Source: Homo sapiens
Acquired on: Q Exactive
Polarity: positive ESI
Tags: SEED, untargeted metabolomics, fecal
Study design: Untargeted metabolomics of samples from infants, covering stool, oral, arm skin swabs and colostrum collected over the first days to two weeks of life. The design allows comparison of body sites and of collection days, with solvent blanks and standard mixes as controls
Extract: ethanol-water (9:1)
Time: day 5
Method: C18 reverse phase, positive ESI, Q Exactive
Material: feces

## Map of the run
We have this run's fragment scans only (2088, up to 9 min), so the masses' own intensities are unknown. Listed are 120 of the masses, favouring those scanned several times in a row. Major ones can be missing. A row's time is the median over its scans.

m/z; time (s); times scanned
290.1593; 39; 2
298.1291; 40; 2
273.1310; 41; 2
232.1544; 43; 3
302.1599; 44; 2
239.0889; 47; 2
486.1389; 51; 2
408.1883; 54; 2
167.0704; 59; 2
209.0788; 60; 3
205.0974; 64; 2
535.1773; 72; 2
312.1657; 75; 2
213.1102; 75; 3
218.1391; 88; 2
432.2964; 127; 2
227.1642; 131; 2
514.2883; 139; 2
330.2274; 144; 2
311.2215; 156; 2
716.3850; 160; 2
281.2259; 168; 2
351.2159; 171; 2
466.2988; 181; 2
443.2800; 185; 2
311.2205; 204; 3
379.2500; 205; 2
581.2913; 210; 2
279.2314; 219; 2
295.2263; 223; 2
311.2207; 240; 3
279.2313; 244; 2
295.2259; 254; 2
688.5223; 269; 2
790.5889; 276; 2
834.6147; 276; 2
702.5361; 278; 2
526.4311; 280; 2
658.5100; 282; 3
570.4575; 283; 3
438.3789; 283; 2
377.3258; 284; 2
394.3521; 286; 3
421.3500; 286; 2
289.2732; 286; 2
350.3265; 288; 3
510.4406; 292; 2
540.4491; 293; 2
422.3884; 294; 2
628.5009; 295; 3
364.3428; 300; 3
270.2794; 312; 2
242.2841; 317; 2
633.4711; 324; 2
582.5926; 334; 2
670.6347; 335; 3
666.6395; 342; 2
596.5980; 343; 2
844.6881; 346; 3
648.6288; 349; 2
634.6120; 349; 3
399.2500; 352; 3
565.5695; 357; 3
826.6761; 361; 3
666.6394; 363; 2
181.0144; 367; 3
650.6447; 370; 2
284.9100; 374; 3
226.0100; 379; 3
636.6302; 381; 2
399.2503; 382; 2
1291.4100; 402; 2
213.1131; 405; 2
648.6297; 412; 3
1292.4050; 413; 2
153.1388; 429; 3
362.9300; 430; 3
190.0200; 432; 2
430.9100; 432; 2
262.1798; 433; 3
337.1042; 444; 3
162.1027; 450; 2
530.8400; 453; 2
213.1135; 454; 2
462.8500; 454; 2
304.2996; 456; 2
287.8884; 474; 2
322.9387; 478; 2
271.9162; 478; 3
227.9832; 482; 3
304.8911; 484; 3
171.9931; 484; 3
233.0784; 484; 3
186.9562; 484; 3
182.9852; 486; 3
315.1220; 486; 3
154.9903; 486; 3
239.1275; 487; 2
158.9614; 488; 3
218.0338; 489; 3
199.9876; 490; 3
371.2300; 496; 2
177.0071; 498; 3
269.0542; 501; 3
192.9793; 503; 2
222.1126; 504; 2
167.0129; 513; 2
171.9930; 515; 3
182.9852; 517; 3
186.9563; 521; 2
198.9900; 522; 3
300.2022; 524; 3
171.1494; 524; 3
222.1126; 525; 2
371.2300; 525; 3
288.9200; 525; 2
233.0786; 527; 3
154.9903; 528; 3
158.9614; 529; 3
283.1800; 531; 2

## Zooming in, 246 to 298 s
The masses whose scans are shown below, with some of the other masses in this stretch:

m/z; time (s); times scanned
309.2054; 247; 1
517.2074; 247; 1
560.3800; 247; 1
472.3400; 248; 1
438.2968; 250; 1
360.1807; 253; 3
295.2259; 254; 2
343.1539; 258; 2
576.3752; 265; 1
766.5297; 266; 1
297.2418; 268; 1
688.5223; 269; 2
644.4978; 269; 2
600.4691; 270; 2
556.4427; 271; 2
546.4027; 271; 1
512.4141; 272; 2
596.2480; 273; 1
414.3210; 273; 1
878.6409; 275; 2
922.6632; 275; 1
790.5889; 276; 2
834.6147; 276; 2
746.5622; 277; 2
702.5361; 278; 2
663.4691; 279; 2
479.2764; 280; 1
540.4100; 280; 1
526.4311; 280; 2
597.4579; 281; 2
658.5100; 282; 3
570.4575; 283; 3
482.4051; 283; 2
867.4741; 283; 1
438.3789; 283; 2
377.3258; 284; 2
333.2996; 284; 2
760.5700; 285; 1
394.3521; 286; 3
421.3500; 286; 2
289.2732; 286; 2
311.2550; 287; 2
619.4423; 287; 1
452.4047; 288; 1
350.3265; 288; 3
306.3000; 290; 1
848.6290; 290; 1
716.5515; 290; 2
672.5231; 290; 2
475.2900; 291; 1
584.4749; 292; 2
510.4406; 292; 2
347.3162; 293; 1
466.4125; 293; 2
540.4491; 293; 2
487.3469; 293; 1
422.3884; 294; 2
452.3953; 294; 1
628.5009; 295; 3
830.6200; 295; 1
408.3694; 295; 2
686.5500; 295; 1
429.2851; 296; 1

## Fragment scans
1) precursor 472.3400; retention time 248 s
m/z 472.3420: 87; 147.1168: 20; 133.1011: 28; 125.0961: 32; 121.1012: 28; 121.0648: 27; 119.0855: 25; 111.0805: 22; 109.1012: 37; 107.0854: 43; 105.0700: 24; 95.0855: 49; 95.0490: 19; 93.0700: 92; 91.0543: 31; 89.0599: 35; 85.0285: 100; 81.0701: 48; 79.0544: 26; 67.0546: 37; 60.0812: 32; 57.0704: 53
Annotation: Ion formula C29H46NO4+; adduct and structure open. Estimated probability 0.96. Likely class: Fatty Acyls. This scan alone may not settle the call.
Fragment ions: m/z 57.0704 C4H9+ | m/z 60.0812 C3H10N+ | m/z 67.0546 C5H7+ | m/z 79.0544 C6H7+ | m/z 81.0701 C6H9+ | m/z 85.0285 C4H5O2+ | m/z 91.0543 C7H7+ | m/z 93.0700 C7H9+ | m/z 95.0490 C6H7O+ | m/z 95.0855 C7H11+ | m/z 105.0700 C8H9+ | m/z 107.0854 C8H11+ | m/z 109.1012 C8H13+ | m/z 111.0805 C7H11O+ | m/z 119.0855 C9H11+ | m/z 121.0648 C8H9O+ | m/z 121.1012 C9H13+ | m/z 125.0961 C8H13O+ | m/z 133.1011 C10H13+ | m/z 147.1168 C11H15+ | m/z 472.3420 precursor

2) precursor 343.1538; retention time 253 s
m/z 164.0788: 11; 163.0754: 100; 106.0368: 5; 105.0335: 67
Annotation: [M+H]+ of C20H22O5; best candidate, uncertain: Di(propylene glycol) dibenzoate, CC(COCC(C)OC(=O)c1ccccc1)OC(=O)c1ccccc1. Estimated probability 0.61. Likely class: Benzene and substituted derivatives.
Possible structures for C20H22O5 [M+H]+ (probability): 0.61 Di(propylene glycol) dibenzoate, CC(COCC(C)OC(=O)c1ccccc1)OC(=O)c1ccccc1 | 0.11 2-(2-benzoyloxypropoxy)propyl benzoate, CC(COC(=O)c1ccccc1)OCC(C)OC(=O)c1ccccc1 | 0.10 3-(3-benzoyloxypropoxy)propyl benzoate, O=C(OCCCOCCCOC(=O)c1ccccc1)c1ccccc1 | 0.09 2-(1-benzoyloxypropan-2-yloxy)propyl benzoate, CC(COC(=O)c1ccccc1)OC(C)COC(=O)c1ccccc1 | 0.09 not listed
Fragment ions: m/z 105.0335 C7H5O+ | m/z 163.0754 C10H11O2+

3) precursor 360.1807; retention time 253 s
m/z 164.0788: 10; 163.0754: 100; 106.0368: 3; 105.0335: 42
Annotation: [M+NH4]+ of C20H22O5; best candidate, uncertain: Di(propylene glycol) dibenzoate, CC(COCC(C)OC(=O)c1ccccc1)OC(=O)c1ccccc1. Estimated probability 0.63. Likely class: Benzene and substituted derivatives.
Possible structures for C20H22O5 [M+NH4]+ (probability): 0.63 Di(propylene glycol) dibenzoate, CC(COCC(C)OC(=O)c1ccccc1)OC(=O)c1ccccc1 | 0.14 2-(2-benzoyloxypropoxy)propyl benzoate, CC(COC(=O)c1ccccc1)OCC(C)OC(=O)c1ccccc1 | 0.06 2-(1-benzoyloxypropan-2-yloxy)propyl benzoate, CC(COC(=O)c1ccccc1)OC(C)COC(=O)c1ccccc1 | 0.04 3-(3-benzoyloxypropoxy)propyl benzoate, O=C(OCCCOCCCOC(=O)c1ccccc1)c1ccccc1 | 0.13 not listed
Fragment ions: m/z 105.0335 C7H5O+ | m/z 163.0754 C10H11O2+

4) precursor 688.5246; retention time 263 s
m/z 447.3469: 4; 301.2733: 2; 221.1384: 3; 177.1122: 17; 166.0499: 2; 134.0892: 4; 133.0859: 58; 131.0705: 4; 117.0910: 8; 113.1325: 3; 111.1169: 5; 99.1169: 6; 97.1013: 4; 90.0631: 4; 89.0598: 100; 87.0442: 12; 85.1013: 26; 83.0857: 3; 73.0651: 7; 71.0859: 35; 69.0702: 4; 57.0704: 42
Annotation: [M+NH4]+ of C34H70O12; a weak lead is CCCCCCCCCCCCOCCOCCOCCOCCOCCOCCOCCOCCOCCOCCOCCO or something close to it. Estimated probability 0.57. Likely class: Organooxygen compounds.
Fragment ions: m/z 57.0704 C4H9+ | m/z 71.0859 C5H11+ | m/z 73.0651 C4H9O+ | m/z 85.1013 C6H13+ | m/z 87.0442 C4H7O2+ | m/z 89.0598 C4H9O2+ | m/z 97.1013 C7H13+ | m/z 99.1169 C7H15+ | m/z 111.1169 C8H15+ | m/z 117.0910 C6H13O2+ | m/z 131.0705 C6H11O3+ | m/z 133.0859 C6H13O3+ | m/z 177.1122 C8H17O4+

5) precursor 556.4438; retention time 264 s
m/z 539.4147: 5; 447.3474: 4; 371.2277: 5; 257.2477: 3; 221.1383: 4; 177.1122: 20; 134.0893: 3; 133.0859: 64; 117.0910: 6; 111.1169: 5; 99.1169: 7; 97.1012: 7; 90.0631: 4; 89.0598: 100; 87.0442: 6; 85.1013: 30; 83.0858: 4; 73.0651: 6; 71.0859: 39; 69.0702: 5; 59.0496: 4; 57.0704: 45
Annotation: Likely Octaethylene glycol monododecyl ether, CCCCCCCCCCCCOCCOCCOCCOCCOCCOCCOCCOCCO or a close isomer (C28H58O9, [M+NH4]+). Estimated probability 0.73. Likely class: Organooxygen compounds.
Fragment ions: m/z 57.0704 C4H9+ | m/z 69.0702 C5H9+ | m/z 71.0859 C5H11+ | m/z 73.0651 C4H9O+ | m/z 85.1013 C6H13+ | m/z 87.0442 C4H7O2+ | m/z 89.0598 C4H9O2+ | m/z 97.1012 C7H13+ | m/z 99.1169 C7H15+ | m/z 111.1169 C8H15+ | m/z 117.0910 C6H13O2+ | m/z 133.0859 C6H13O3+ | m/z 177.1122 C8H17O4+ | m/z 221.1383 C10H21O5+ | m/z 371.2277 C16H35O9+ | m/z 539.4147 C28H59O9+

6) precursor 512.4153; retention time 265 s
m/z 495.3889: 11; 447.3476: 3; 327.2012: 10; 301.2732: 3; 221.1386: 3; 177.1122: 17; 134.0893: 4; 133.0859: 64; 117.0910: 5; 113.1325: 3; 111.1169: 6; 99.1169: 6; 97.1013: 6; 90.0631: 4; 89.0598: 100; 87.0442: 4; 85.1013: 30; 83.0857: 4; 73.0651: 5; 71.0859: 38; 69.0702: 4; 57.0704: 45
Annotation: [M+NH4]+ of C26H54O8; a weak lead is Dodecylheptaglycol, CCCCCCCCCCCCOCCOCCOCCOCCOCCOCCOCCO or something close to it. Estimated probability 0.54. Likely class: Organooxygen compounds.
Fragment ions: m/z 57.0704 C4H9+ | m/z 69.0702 C5H9+ | m/z 71.0859 C5H11+ | m/z 73.0651 C4H9O+ | m/z 83.0857 C6H11+ | m/z 85.1013 C6H13+ | m/z 89.0598 C4H9O2+ | m/z 97.1013 C7H13+ | m/z 99.1169 C7H15+ | m/z 111.1169 C8H15+ | m/z 117.0910 C6H13O2+ | m/z 133.0859 C6H13O3+ | m/z 177.1122 C8H17O4+ | m/z 327.2012 C14H31O8+ | m/z 495.3889 C26H55O8+

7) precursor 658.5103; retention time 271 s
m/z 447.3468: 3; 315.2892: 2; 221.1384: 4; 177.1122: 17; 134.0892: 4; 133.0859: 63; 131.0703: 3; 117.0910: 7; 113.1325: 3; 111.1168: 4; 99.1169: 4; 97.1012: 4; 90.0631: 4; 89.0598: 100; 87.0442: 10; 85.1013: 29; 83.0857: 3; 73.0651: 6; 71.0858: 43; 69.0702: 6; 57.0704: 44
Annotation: [M+NH4]+ of C33H68O11; a weak lead is C13-Alcohol-10-ethoxylate, CCCCCCCCCCCCCOCCOCCOCCOCCOCCOCCOCCOCCOCCOCCO or something close to it. Estimated probability 0.53. Likely class: Organooxygen compounds.
Possible structures for C33H68O11 [M+NH4]+ (probability): 0.38 C13-Alcohol-10-ethoxylate, CCCCCCCCCCCCCOCCOCCOCCOCCOCCOCCOCCOCCOCCOCCO | 0.04 CC(C)CCCCCCCCCCOCCOCCOCCOCCOCCOCCOCCOCCOCCOCCO | 0.58 not listed
Fragment ions: m/z 57.0704 C4H9+ | m/z 69.0702 C5H9+ | m/z 71.0858 C5H11+ | m/z 73.0651 C4H9O+ | m/z 85.1013 C6H13+ | m/z 87.0442 C4H7O2+ | m/z 89.0598 C4H9O2+ | m/z 111.1168 C8H15+ | m/z 117.0910 C6H13O2+ | m/z 133.0859 C6H13O3+ | m/z 177.1122 C8H17O4+

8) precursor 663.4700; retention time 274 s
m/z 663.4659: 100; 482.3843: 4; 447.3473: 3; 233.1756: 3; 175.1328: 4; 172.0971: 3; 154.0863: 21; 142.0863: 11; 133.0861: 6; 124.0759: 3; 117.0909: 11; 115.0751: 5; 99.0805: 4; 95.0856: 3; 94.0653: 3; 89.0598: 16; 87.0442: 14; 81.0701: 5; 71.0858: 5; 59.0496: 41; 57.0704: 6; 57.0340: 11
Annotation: Appears at about the same time as scan 7, and the two masses fit one molecule, C33H68O11, as [M+NH4]+ there and [M+Na]+ here. Going by this scan only: Fragments with one fitting formula: 95.0856 C7H11+, 94.0653 C6H8N+, 89.0598 C4H9O2+, 87.0442 C4H7O2+, 81.0701 C6H9+, 71.0858 C5H11+, 59.0496 C3H7O+, 57.0704 C4H9+, 57.0340 C3H5O+. Often a marker: 89.0598 (polyethylene glycol unit); isomers are possible.

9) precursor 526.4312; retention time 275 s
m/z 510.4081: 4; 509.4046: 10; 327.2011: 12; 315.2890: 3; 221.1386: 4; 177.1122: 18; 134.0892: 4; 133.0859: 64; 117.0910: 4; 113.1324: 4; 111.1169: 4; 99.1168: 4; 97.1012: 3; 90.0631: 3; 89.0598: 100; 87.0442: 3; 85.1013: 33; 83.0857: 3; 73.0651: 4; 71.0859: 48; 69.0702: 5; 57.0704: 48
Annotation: [M+NH4]+ of C27H56O8; a weak lead is CCCCCCCCCCCCCOCCOCCOCCOCCOCCOCCOCCO or something close to it. Estimated probability 0.69. Likely class: Organooxygen compounds.
Fragment ions: m/z 57.0704 C4H9+ | m/z 69.0702 C5H9+ | m/z 71.0859 C5H11+ | m/z 85.1013 C6H13+ | m/z 99.1168 C7H15+ | m/z 113.1324 C8H17+ | m/z 117.0910 C6H13O2+ | m/z 327.2011 C14H31O8+ | m/z 509.4046 C27H57O8+

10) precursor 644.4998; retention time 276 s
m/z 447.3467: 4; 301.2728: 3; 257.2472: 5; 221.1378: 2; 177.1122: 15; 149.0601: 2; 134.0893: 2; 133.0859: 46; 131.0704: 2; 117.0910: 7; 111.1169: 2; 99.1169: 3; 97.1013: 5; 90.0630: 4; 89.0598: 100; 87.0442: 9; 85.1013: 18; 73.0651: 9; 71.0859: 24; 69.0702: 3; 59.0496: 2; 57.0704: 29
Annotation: [M+NH4]+ of C32H66O11; a weak lead is CCCCCCCCCCCCOCCOCCOCCOCCOCCOCCOCCOCCOCCOCCO or something close to it. Estimated probability 0.54. Likely class: Organooxygen compounds.
Fragment ions: m/z 57.0704 C4H9+ | m/z 71.0859 C5H11+ | m/z 73.0651 C4H9O+ | m/z 85.1013 C6H13+ | m/z 87.0442 C4H7O2+ | m/z 89.0598 C4H9O2+ | m/z 97.1013 C7H13+ | m/z 117.0910 C6H13O2+ | m/z 133.0859 C6H13O3+ | m/z 177.1122 C8H17O4+ | m/z 257.2472 C16H33O2+

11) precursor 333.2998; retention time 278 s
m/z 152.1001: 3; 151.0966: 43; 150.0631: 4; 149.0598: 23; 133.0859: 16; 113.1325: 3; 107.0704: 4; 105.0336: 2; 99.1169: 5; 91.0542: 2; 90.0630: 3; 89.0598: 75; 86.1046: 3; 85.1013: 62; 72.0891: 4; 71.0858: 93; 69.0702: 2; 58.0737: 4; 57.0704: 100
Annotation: [M+H]+ of C19H40O4; a weak lead is 2-[2-(2-tridecoxyethoxy)ethoxy]ethanol, CCCCCCCCCCCCCOCCOCCOCCO or something close to it. Estimated probability 0.65. Likely class: Organooxygen compounds.
Fragment ions: m/z 57.0704 C4H9+ | m/z 71.0858 C5H11+ | m/z 85.1013 C6H13+ | m/z 99.1169 C7H15+ | m/z 151.0966 C6H15O4+

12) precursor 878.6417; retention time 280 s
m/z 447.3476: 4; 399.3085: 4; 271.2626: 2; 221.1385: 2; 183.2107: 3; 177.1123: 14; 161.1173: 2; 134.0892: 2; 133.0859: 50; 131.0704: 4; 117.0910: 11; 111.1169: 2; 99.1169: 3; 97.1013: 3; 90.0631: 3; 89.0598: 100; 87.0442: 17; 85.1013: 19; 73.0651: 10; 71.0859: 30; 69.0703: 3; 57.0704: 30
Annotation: [M+NH4]+ of C43H88O16; a weak lead is CCCCCCCCCCCCCOCCOCCOCCOCCOCCOCCOCCOCCOCCOCCOCCOCCOCCOCCOCCO or something close to it. Estimated probability 0.51. Likely class: Organooxygen compounds.
Possible structures for C43H88O16 [M+NH4]+ (probability): 0.28 CCCCCCCCCCCCCOCCOCCOCCOCCOCCOCCOCCOCCOCCOCCOCCOCCOCCOCCOCCO | 0.07 CC(C)CCCCCCCCCCOCCOCCOCCOCCOCCOCCOCCOCCOCCOCCOCCOCCOCCOCCOCCO | 0.65 not listed
Fragment ions: m/z 57.0704 C4H9+ | m/z 71.0859 C5H11+ | m/z 73.0651 C4H9O+ | m/z 85.1013 C6H13+ | m/z 87.0442 C4H7O2+ | m/z 89.0598 C4H9O2+ | m/z 117.0910 C6H13O2+ | m/z 131.0704 C6H11O3+ | m/z 133.0859 C6H13O3+ | m/z 177.1123 C8H17O4+

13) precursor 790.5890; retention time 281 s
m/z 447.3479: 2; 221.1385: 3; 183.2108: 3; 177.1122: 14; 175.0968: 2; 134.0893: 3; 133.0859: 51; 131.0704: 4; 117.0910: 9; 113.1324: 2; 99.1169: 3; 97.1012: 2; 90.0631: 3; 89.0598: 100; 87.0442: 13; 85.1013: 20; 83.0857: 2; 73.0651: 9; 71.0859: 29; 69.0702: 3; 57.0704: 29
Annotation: C39H84NO14+; most likely C39H80O14 as [M+NH4]+. No structure assigned. Estimated probability 0.90. Likely class: Organooxygen compounds.
Possible structures for C39H80O14 [M+NH4]+ (probability): 0.26 CCCCCCCCCCCCCOCCOCCOCCOCCOCCOCCOCCOCCOCCOCCOCCOCCOCCO | 0.05 CC(C)CCCCCCCCCCOCCOCCOCCOCCOCCOCCOCCOCCOCCOCCOCCOCCOCCO | 0.69 not listed
Fragment ions: m/z 57.0704 C4H9+ | m/z 71.0859 C5H11+ | m/z 73.0651 C4H9O+ | m/z 85.1013 C6H13+ | m/z 87.0442 C4H7O2+ | m/z 89.0598 C4H9O2+ | m/z 117.0910 C6H13O2+ | m/z 133.0859 C6H13O3+ | m/z 177.1122 C8H17O4+

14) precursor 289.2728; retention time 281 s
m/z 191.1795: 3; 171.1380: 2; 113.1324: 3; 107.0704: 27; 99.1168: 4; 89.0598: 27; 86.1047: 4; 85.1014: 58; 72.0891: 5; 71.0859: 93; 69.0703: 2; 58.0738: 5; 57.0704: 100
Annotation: C17H37O3+; most likely C17H36O3 as [M+H]+. No structure assigned. This scan alone may not settle the call. Estimated probability 0.89.
Possible structures for C17H36O3 [M+H]+ (probability): 0.22 2-(2-tridecoxyethoxy)ethanol, CCCCCCCCCCCCCOCCOCCO | 0.78 not listed
Fragment ions: m/z 57.0704 C4H9+ | m/z 71.0859 C5H11+ | m/z 85.1014 C6H13+ | m/z 107.0704 C4H11O3+

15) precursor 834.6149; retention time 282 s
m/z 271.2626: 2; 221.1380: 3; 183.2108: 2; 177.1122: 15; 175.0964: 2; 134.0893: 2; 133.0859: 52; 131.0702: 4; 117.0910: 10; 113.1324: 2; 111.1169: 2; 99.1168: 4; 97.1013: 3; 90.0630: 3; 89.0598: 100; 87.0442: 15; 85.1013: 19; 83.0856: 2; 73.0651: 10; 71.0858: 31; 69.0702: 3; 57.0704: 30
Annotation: C41H88NO15+; most likely C41H84O15 as [M+NH4]+. No structure assigned. Estimated probability 0.83. Likely class: Organooxygen compounds.
Possible structures for C41H84O15 [M+NH4]+ (probability): 0.28 CCCCCCCCCCCCCOCCOCCOCCOCCOCCOCCOCCOCCOCCOCCOCCOCCOCCOCCO | 0.06 CC(C)CCCCCCCCCCOCCOCCOCCOCCOCCOCCOCCOCCOCCOCCOCCOCCOCCOCCO | 0.66 not listed
Fragment ions: m/z 57.0704 C4H9+ | m/z 71.0858 C5H11+ | m/z 73.0651 C4H9O+ | m/z 85.1013 C6H13+ | m/z 87.0442 C4H7O2+ | m/z 89.0598 C4H9O2+ | m/z 117.0910 C6H13O2+ | m/z 131.0702 C6H11O3+ | m/z 133.0859 C6H13O3+ | m/z 177.1122 C8H17O4+

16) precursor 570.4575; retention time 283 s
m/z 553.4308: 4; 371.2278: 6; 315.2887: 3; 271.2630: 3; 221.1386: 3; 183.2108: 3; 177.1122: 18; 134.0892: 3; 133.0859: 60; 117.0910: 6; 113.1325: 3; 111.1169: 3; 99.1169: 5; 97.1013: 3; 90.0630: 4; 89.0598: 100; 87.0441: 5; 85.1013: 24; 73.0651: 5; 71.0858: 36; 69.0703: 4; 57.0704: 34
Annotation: [M+NH4]+ of C29H60O9; a weak lead is CCCCCCCCCCCCCOCCOCCOCCOCCOCCOCCOCCOCCO or something close to it. Estimated probability 0.52. Likely class: Organooxygen compounds.
Possible structures for C29H60O9 [M+NH4]+ (probability): 0.41 CCCCCCCCCCCCCOCCOCCOCCOCCOCCOCCOCCOCCO | 0.10 CC(C)CCCCCCCCCCOCCOCCOCCOCCOCCOCCOCCOCCO | 0.49 not listed
Fragment ions: m/z 57.0704 C4H9+ | m/z 71.0858 C5H11+ | m/z 73.0651 C4H9O+ | m/z 85.1013 C6H13+ | m/z 87.0441 C4H7O2+ | m/z 89.0598 C4H9O2+ | m/z 99.1169 C7H15+ | m/z 117.0910 C6H13O2+ | m/z 133.0859 C6H13O3+ | m/z 177.1122 C8H17O4+ | m/z 371.2278 C16H35O9+

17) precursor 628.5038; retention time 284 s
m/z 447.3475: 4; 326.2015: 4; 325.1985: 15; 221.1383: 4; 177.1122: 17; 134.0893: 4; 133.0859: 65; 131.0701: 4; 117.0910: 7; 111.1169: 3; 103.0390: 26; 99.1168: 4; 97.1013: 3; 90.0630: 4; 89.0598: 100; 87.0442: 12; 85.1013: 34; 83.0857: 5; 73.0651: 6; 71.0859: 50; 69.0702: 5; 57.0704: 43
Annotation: C32H70NO10+; most likely C32H66O10 as [M+NH4]+. No structure assigned. Estimated probability 0.86. Likely class: Organooxygen compounds. This scan alone may not settle the call.
Possible structures for C32H66O10 [M+NH4]+ (probability): 0.40 CCCCCCCCCCCCCCOCCOCCOCCOCCOCCOCCOCCOCCOCCO | 0.60 not listed
Fragment ions: m/z 57.0704 C4H9+ | m/z 69.0702 C5H9+ | m/z 71.0859 C5H11+ | m/z 73.0651 C4H9O+ | m/z 83.0857 C6H11+ | m/z 85.1013 C6H13+ | m/z 87.0442 C4H7O2+ | m/z 89.0598 C4H9O2+ | m/z 103.0390 C4H7O3+ | m/z 117.0910 C6H13O2+ | m/z 133.0859 C6H13O3+ | m/z 177.1122 C8H17O4+ | m/z 221.1383 C10H21O5+ | m/z 325.1985 C18H29O5+

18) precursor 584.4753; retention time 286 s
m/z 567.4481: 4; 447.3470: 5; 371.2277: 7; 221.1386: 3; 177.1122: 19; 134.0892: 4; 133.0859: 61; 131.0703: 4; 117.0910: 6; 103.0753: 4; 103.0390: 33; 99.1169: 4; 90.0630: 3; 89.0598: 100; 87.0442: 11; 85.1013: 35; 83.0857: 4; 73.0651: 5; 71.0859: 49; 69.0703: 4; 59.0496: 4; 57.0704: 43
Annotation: [M+NH4]+ of C30H62O9; a weak lead is CCCCCCCCCCCCCCOCCOCCOCCOCCOCCOCCOCCOCCO or something close to it. Estimated probability 0.51. Likely class: Organooxygen compounds.
Fragment ions: m/z 57.0704 C4H9+ | m/z 69.0703 C5H9+ | m/z 71.0859 C5H11+ | m/z 73.0651 C4H9O+ | m/z 83.0857 C6H11+ | m/z 85.1013 C6H13+ | m/z 87.0442 C4H7O2+ | m/z 89.0598 C4H9O2+ | m/z 99.1169 C7H15+ | m/z 103.0390 C4H7O3+ | m/z 103.0753 C5H11O2+ | m/z 117.0910 C6H13O2+ | m/z 133.0859 C6H13O3+ | m/z 177.1122 C8H17O4+ | m/z 371.2277 C16H35O9+ | m/z 567.4481 C30H63O9+

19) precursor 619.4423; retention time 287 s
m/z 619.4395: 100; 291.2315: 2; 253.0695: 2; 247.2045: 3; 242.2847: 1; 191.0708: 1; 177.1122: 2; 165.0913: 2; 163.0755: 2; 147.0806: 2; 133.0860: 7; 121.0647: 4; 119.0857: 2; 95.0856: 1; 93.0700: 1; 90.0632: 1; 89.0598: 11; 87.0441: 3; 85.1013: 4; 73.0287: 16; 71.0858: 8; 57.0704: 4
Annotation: Best ion formula, uncertain: C31H64NaO10+. This ion alone may not settle the call. Estimated probability 0.68.
Fragment ions: m/z 57.0704 C4H9+ | m/z 71.0858 C5H11+ | m/z 73.0287 C3H5O2+ | m/z 85.1013 C6H13+ | m/z 87.0441 C4H7O2+ | m/z 89.0598 C4H9O2+ | m/z 93.0700 C7H9+ | m/z 95.0856 C7H11+ | m/z 119.0857 C9H11+ | m/z 121.0647 C8H9O+ | m/z 133.0860 C6H13O3+ | m/z 147.0806 C10H11O+ | m/z 163.0755 C10H11O2+ | m/z 165.0913 C10H13O2+ | m/z 177.1122 C8H17O4+ | m/z 191.0708 C11H11O3+ | m/z 619.4395 precursor

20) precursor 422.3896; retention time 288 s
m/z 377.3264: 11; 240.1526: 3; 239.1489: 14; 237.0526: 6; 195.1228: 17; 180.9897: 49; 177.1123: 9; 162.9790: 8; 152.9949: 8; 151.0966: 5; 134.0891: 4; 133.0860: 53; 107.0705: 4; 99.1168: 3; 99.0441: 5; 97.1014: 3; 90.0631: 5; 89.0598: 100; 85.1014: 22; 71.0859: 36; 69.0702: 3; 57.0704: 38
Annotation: Fragments with one fitting formula: 89.0598 C4H9O2+, 85.1014 C6H13+, 71.0859 C5H11+, 57.0704 C4H9+. Often a marker: 89.0598 (polyethylene glycol unit); isomers are possible.

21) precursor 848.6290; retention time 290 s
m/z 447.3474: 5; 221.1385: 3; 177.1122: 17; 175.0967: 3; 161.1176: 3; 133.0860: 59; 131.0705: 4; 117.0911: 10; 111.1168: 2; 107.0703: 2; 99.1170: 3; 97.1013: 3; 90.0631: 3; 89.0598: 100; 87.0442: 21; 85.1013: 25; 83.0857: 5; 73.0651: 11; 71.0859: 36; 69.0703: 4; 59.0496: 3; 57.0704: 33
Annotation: C42H90NO15+; most likely C42H86O15 as [M+NH4]+. No structure assigned. Estimated probability 0.89. Likely class: Organooxygen compounds. This scan alone may not settle the call.
Possible structures for C42H86O15 [M+NH4]+ (probability): 0.27 CCCCCCCCCCCCCCOCCOCCOCCOCCOCCOCCOCCOCCOCCOCCOCCOCCOCCOCCO | 0.73 not listed
Fragment ions: m/z 57.0704 C4H9+ | m/z 71.0859 C5H11+ | m/z 73.0651 C4H9O+ | m/z 83.0857 C6H11+ | m/z 85.1013 C6H13+ | m/z 87.0442 C4H7O2+ | m/z 89.0598 C4H9O2+ | m/z 117.0911 C6H13O2+ | m/z 131.0705 C6H11O3+ | m/z 133.0860 C6H13O3+ | m/z 177.1122 C8H17O4+ | m/z 447.3474 C28H47O4+

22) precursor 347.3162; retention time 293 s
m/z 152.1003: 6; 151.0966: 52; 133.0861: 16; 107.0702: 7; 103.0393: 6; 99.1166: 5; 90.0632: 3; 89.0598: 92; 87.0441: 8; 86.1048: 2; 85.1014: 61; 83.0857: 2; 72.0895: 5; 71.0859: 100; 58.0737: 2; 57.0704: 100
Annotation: Likely 2-[2-(2-tetradecoxyethoxy)ethoxy]ethanol, CCCCCCCCCCCCCCOCCOCCOCCO or a close isomer (C20H42O4, [M+H]+). Estimated probability 0.70. Likely class: Organooxygen compounds.
Fragment ions: m/z 57.0704 C4H9+ | m/z 71.0859 C5H11+ | m/z 85.1014 C6H13+ | m/z 87.0441 C4H7O2+ | m/z 99.1166 C7H15+ | m/z 103.0393 C4H7O3+ | m/z 107.0702 C4H11O3+ | m/z 151.0966 C6H15O4+

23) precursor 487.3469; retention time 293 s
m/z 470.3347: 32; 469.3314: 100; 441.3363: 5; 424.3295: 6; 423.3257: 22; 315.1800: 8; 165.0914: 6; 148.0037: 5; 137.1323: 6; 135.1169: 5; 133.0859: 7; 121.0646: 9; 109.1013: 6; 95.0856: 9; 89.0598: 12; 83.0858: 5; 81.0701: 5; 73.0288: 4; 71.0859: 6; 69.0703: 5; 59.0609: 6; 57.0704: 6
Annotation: Fragments with one fitting formula: 137.1323 C10H17+, 109.1013 C8H13+, 95.0856 C7H11+, 89.0598 C4H9O2+, 83.0858 C6H11+, 81.0701 C6H9+, 71.0859 C5H11+, 59.0609 C2H7N2+, 57.0704 C4H9+.

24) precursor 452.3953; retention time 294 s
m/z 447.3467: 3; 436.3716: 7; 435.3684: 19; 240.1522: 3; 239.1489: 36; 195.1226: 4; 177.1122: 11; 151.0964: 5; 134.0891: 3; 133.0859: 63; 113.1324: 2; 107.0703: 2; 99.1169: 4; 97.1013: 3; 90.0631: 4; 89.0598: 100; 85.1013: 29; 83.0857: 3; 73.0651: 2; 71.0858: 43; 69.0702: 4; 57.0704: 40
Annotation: C24H54NO6+; most likely C24H50O6 as [M+NH4]+. No structure assigned. Estimated probability 0.92. Likely class: Organooxygen compounds. This scan alone may not settle the call.
Possible structures for C24H50O6 [M+NH4]+ (probability): 0.49 CCCCCCCCCCCCCCOCCOCCOCCOCCOCCO | 0.51 not listed
Fragment ions: m/z 57.0704 C4H9+ | m/z 71.0858 C5H11+ | m/z 85.1013 C6H13+ | m/z 151.0964 C6H15O4+ | m/z 239.1489 C10H23O6+ | m/z 435.3684 C24H51O6+

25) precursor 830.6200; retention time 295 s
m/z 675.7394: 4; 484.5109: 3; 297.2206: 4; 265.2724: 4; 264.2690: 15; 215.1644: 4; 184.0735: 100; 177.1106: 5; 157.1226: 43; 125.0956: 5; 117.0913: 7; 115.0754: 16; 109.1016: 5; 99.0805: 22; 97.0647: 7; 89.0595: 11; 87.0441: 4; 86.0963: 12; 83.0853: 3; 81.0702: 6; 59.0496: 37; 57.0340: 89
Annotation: Fragments with one fitting formula: 109.1016 C8H13+, 89.0595 C4H9O2+, 86.0963 C5H12N+, 81.0702 C6H9+, 59.0496 C3H7O+, 57.0340 C3H5O+.

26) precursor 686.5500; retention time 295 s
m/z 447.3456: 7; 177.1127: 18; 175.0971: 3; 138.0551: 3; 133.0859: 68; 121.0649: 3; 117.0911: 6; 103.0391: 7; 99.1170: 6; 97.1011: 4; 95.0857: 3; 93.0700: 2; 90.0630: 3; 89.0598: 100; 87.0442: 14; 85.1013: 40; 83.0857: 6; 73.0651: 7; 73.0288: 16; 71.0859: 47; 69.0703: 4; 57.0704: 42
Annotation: Fragments with one fitting formula: 103.0391 C4H7O3+, 99.1170 C7H15+, 89.0598 C4H9O2+, 87.0442 C4H7O2+, 85.1013 C6H13+, 83.0857 C6H11+, 73.0288 C3H5O2+, 71.0859 C5H11+, 57.0704 C4H9+. Often a marker: 89.0598 (polyethylene glycol unit); isomers are possible.

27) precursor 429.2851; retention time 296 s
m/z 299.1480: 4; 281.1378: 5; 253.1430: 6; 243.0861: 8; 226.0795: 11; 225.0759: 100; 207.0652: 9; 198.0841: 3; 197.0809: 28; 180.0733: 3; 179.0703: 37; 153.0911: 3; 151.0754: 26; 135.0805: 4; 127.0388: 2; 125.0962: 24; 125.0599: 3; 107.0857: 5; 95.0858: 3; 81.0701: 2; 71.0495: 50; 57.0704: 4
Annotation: C23H41O7+; most likely C23H40O7 as [M+H]+. No structure assigned. Estimated probability 0.89.
Fragment ions: m/z 57.0704 C4H9+ | m/z 71.0495 C4H7O+ | m/z 107.0857 C8H11+ | m/z 125.0962 C8H13O+ | m/z 151.0754 C9H11O2+ | m/z 179.0703 C10H11O3+ | m/z 197.0809 C10H13O4+ | m/z 207.0652 C11H11O4+ | m/z 225.0759 C11H13O5+ | m/z 243.0861 C11H15O6+ | m/z 253.1430 C14H21O4+

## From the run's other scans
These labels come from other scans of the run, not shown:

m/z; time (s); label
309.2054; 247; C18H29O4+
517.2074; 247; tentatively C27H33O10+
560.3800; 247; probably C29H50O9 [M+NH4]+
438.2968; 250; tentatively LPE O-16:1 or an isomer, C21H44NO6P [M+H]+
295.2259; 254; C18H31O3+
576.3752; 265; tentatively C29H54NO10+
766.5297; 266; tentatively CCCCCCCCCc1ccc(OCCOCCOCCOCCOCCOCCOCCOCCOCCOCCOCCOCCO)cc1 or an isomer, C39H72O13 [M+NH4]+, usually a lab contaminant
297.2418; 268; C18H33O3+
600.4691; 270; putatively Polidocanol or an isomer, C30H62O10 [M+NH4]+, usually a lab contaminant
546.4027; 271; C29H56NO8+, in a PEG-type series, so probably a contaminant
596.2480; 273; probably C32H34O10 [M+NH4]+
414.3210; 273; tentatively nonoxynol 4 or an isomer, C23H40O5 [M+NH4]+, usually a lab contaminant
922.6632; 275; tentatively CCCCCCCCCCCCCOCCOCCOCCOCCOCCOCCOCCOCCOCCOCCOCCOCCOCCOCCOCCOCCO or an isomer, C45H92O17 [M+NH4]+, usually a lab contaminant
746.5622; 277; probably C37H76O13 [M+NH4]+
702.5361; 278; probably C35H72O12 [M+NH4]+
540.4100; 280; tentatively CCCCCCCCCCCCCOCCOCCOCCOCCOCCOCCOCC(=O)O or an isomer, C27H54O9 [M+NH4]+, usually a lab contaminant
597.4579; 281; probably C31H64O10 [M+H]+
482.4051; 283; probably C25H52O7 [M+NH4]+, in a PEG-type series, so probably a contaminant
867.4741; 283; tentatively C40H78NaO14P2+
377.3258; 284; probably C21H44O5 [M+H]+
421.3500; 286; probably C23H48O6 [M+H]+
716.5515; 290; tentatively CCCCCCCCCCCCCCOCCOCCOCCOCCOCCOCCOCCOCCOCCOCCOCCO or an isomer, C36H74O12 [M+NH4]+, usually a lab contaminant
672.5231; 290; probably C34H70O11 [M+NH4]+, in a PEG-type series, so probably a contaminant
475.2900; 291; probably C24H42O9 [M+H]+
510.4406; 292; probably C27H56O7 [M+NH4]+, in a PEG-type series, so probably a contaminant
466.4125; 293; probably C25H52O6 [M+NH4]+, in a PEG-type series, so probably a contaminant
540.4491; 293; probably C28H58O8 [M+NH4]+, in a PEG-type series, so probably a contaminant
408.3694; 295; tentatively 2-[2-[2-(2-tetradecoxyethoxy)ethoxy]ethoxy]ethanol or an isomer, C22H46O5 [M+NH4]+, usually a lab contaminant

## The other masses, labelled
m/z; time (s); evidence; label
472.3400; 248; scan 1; probably C29H46NO4+
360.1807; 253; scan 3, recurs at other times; tentatively Di(propylene glycol) dibenzoate, C20H22O5 [M+NH4]+, usually a lab contaminant (perhaps background, or a peak's tail)
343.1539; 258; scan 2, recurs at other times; tentatively Di(propylene glycol) dibenzoate, C20H22O5 [M+H]+, usually a lab contaminant (perhaps background, or a peak's tail)
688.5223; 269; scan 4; tentatively CCCCCCCCCCCCOCCOCCOCCOCCOCCOCCOCCOCCOCCOCCOCCO or an isomer, C34H70O12 [M+NH4]+, usually a lab contaminant
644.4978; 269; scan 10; tentatively CCCCCCCCCCCCOCCOCCOCCOCCOCCOCCOCCOCCOCCOCCO or an isomer, C32H66O11 [M+NH4]+, usually a lab contaminant
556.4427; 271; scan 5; likely Octaethylene glycol monododecyl ether or an isomer, C28H58O9 [M+NH4]+, usually a lab contaminant
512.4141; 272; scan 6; tentatively Dodecylheptaglycol or an isomer, C26H54O8 [M+NH4]+, usually a lab contaminant
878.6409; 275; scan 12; tentatively CCCCCCCCCCCCCOCCOCCOCCOCCOCCOCCOCCOCCOCCOCCOCCOCCOCCOCCOCCO or an isomer, C43H88O16 [M+NH4]+, usually a lab contaminant
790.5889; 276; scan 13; probably C39H80O14 [M+NH4]+
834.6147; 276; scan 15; probably C41H84O15 [M+NH4]+
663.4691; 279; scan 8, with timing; probably [M+Na]+ of the molecule that gives 658.5100 (tentatively C13-Alcohol-10-ethoxylate or an isomer), usually a lab contaminant
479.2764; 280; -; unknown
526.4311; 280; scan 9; tentatively CCCCCCCCCCCCCOCCOCCOCCOCCOCCOCCOCCO or an isomer, C27H56O8 [M+NH4]+, usually a lab contaminant
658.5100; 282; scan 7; tentatively C13-Alcohol-10-ethoxylate or an isomer, C33H68O11 [M+NH4]+, usually a lab contaminant
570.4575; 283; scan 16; tentatively CCCCCCCCCCCCCOCCOCCOCCOCCOCCOCCOCCOCCO or an isomer, C29H60O9 [M+NH4]+, usually a lab contaminant
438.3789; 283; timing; probably [M+NH4]+ of the molecule that gives 421.3500 (C23H48O6)
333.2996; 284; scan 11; tentatively 2-[2-(2-tridecoxyethoxy)ethoxy]ethanol or an isomer, C19H40O4 [M+H]+, usually a lab contaminant
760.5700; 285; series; probably a PEG-type polymer or detergent, in a series with steps of C2H4O
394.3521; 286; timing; probably [M+NH4]+ of the molecule that gives 377.3258 (C21H44O5)
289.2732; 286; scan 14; probably C17H36O3 [M+H]+
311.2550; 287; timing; probably [M+Na]+ of the molecule that gives 289.2732 (C17H36O3)
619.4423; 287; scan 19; tentatively C31H64NaO10+
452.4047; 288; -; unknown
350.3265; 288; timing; probably [M+NH4]+ of the molecule that gives 333.2996 (tentatively 2-[2-(2-tridecoxyethoxy)ethoxy]ethanol or an isomer), usually a lab contaminant
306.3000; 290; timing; probably [M+NH4]+ of the molecule that gives 289.2732 (C17H36O3)
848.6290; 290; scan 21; probably C42H86O15 [M+NH4]+, in a PEG-type series, so probably a contaminant
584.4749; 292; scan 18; tentatively CCCCCCCCCCCCCCOCCOCCOCCOCCOCCOCCOCCOCCO or an isomer, C30H62O9 [M+NH4]+, usually a lab contaminant
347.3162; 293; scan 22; likely 2-[2-(2-tetradecoxyethoxy)ethoxy]ethanol or an isomer, C20H42O4 [M+H]+, usually a lab contaminant
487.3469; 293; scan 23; unknown
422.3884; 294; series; probably a PEG-type polymer or detergent, in a series with steps of C2H4O
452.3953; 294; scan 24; probably C24H50O6 [M+NH4]+, in a PEG-type series, so probably a contaminant
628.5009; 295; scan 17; probably C32H66O10 [M+NH4]+, in a PEG-type series, so probably a contaminant
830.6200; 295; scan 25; unknown
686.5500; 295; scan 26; unknown
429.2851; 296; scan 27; probably C23H40O7 [M+H]+

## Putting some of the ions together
- At 282 s, 2 masses probably come from one molecule, tentatively C13-Alcohol-10-ethoxylate or an isomer (C33H68O11), usually a lab contaminant: 658.5100 [M+NH4]+ and 663.4691 [M+Na]+.
- At 284 s, 2 masses probably come from one molecule, C21H44O5: 377.3258 [M+H]+ and 394.3521 [M+NH4]+.
- At 284 s, 2 masses probably come from one molecule, tentatively 2-[2-(2-tridecoxyethoxy)ethoxy]ethanol or an isomer (C19H40O4), usually a lab contaminant: 333.2996 [M+H]+ and 350.3265 [M+NH4]+.
- At 286 s, 2 masses probably come from one molecule, C23H48O6: 421.3500 [M+H]+ and 438.3789 [M+NH4]+.
- At 286 s, 3 masses probably come from one molecule, C17H36O3: 289.2732 [M+H]+, 311.2550 [M+Na]+ and 306.3000 [M+NH4]+.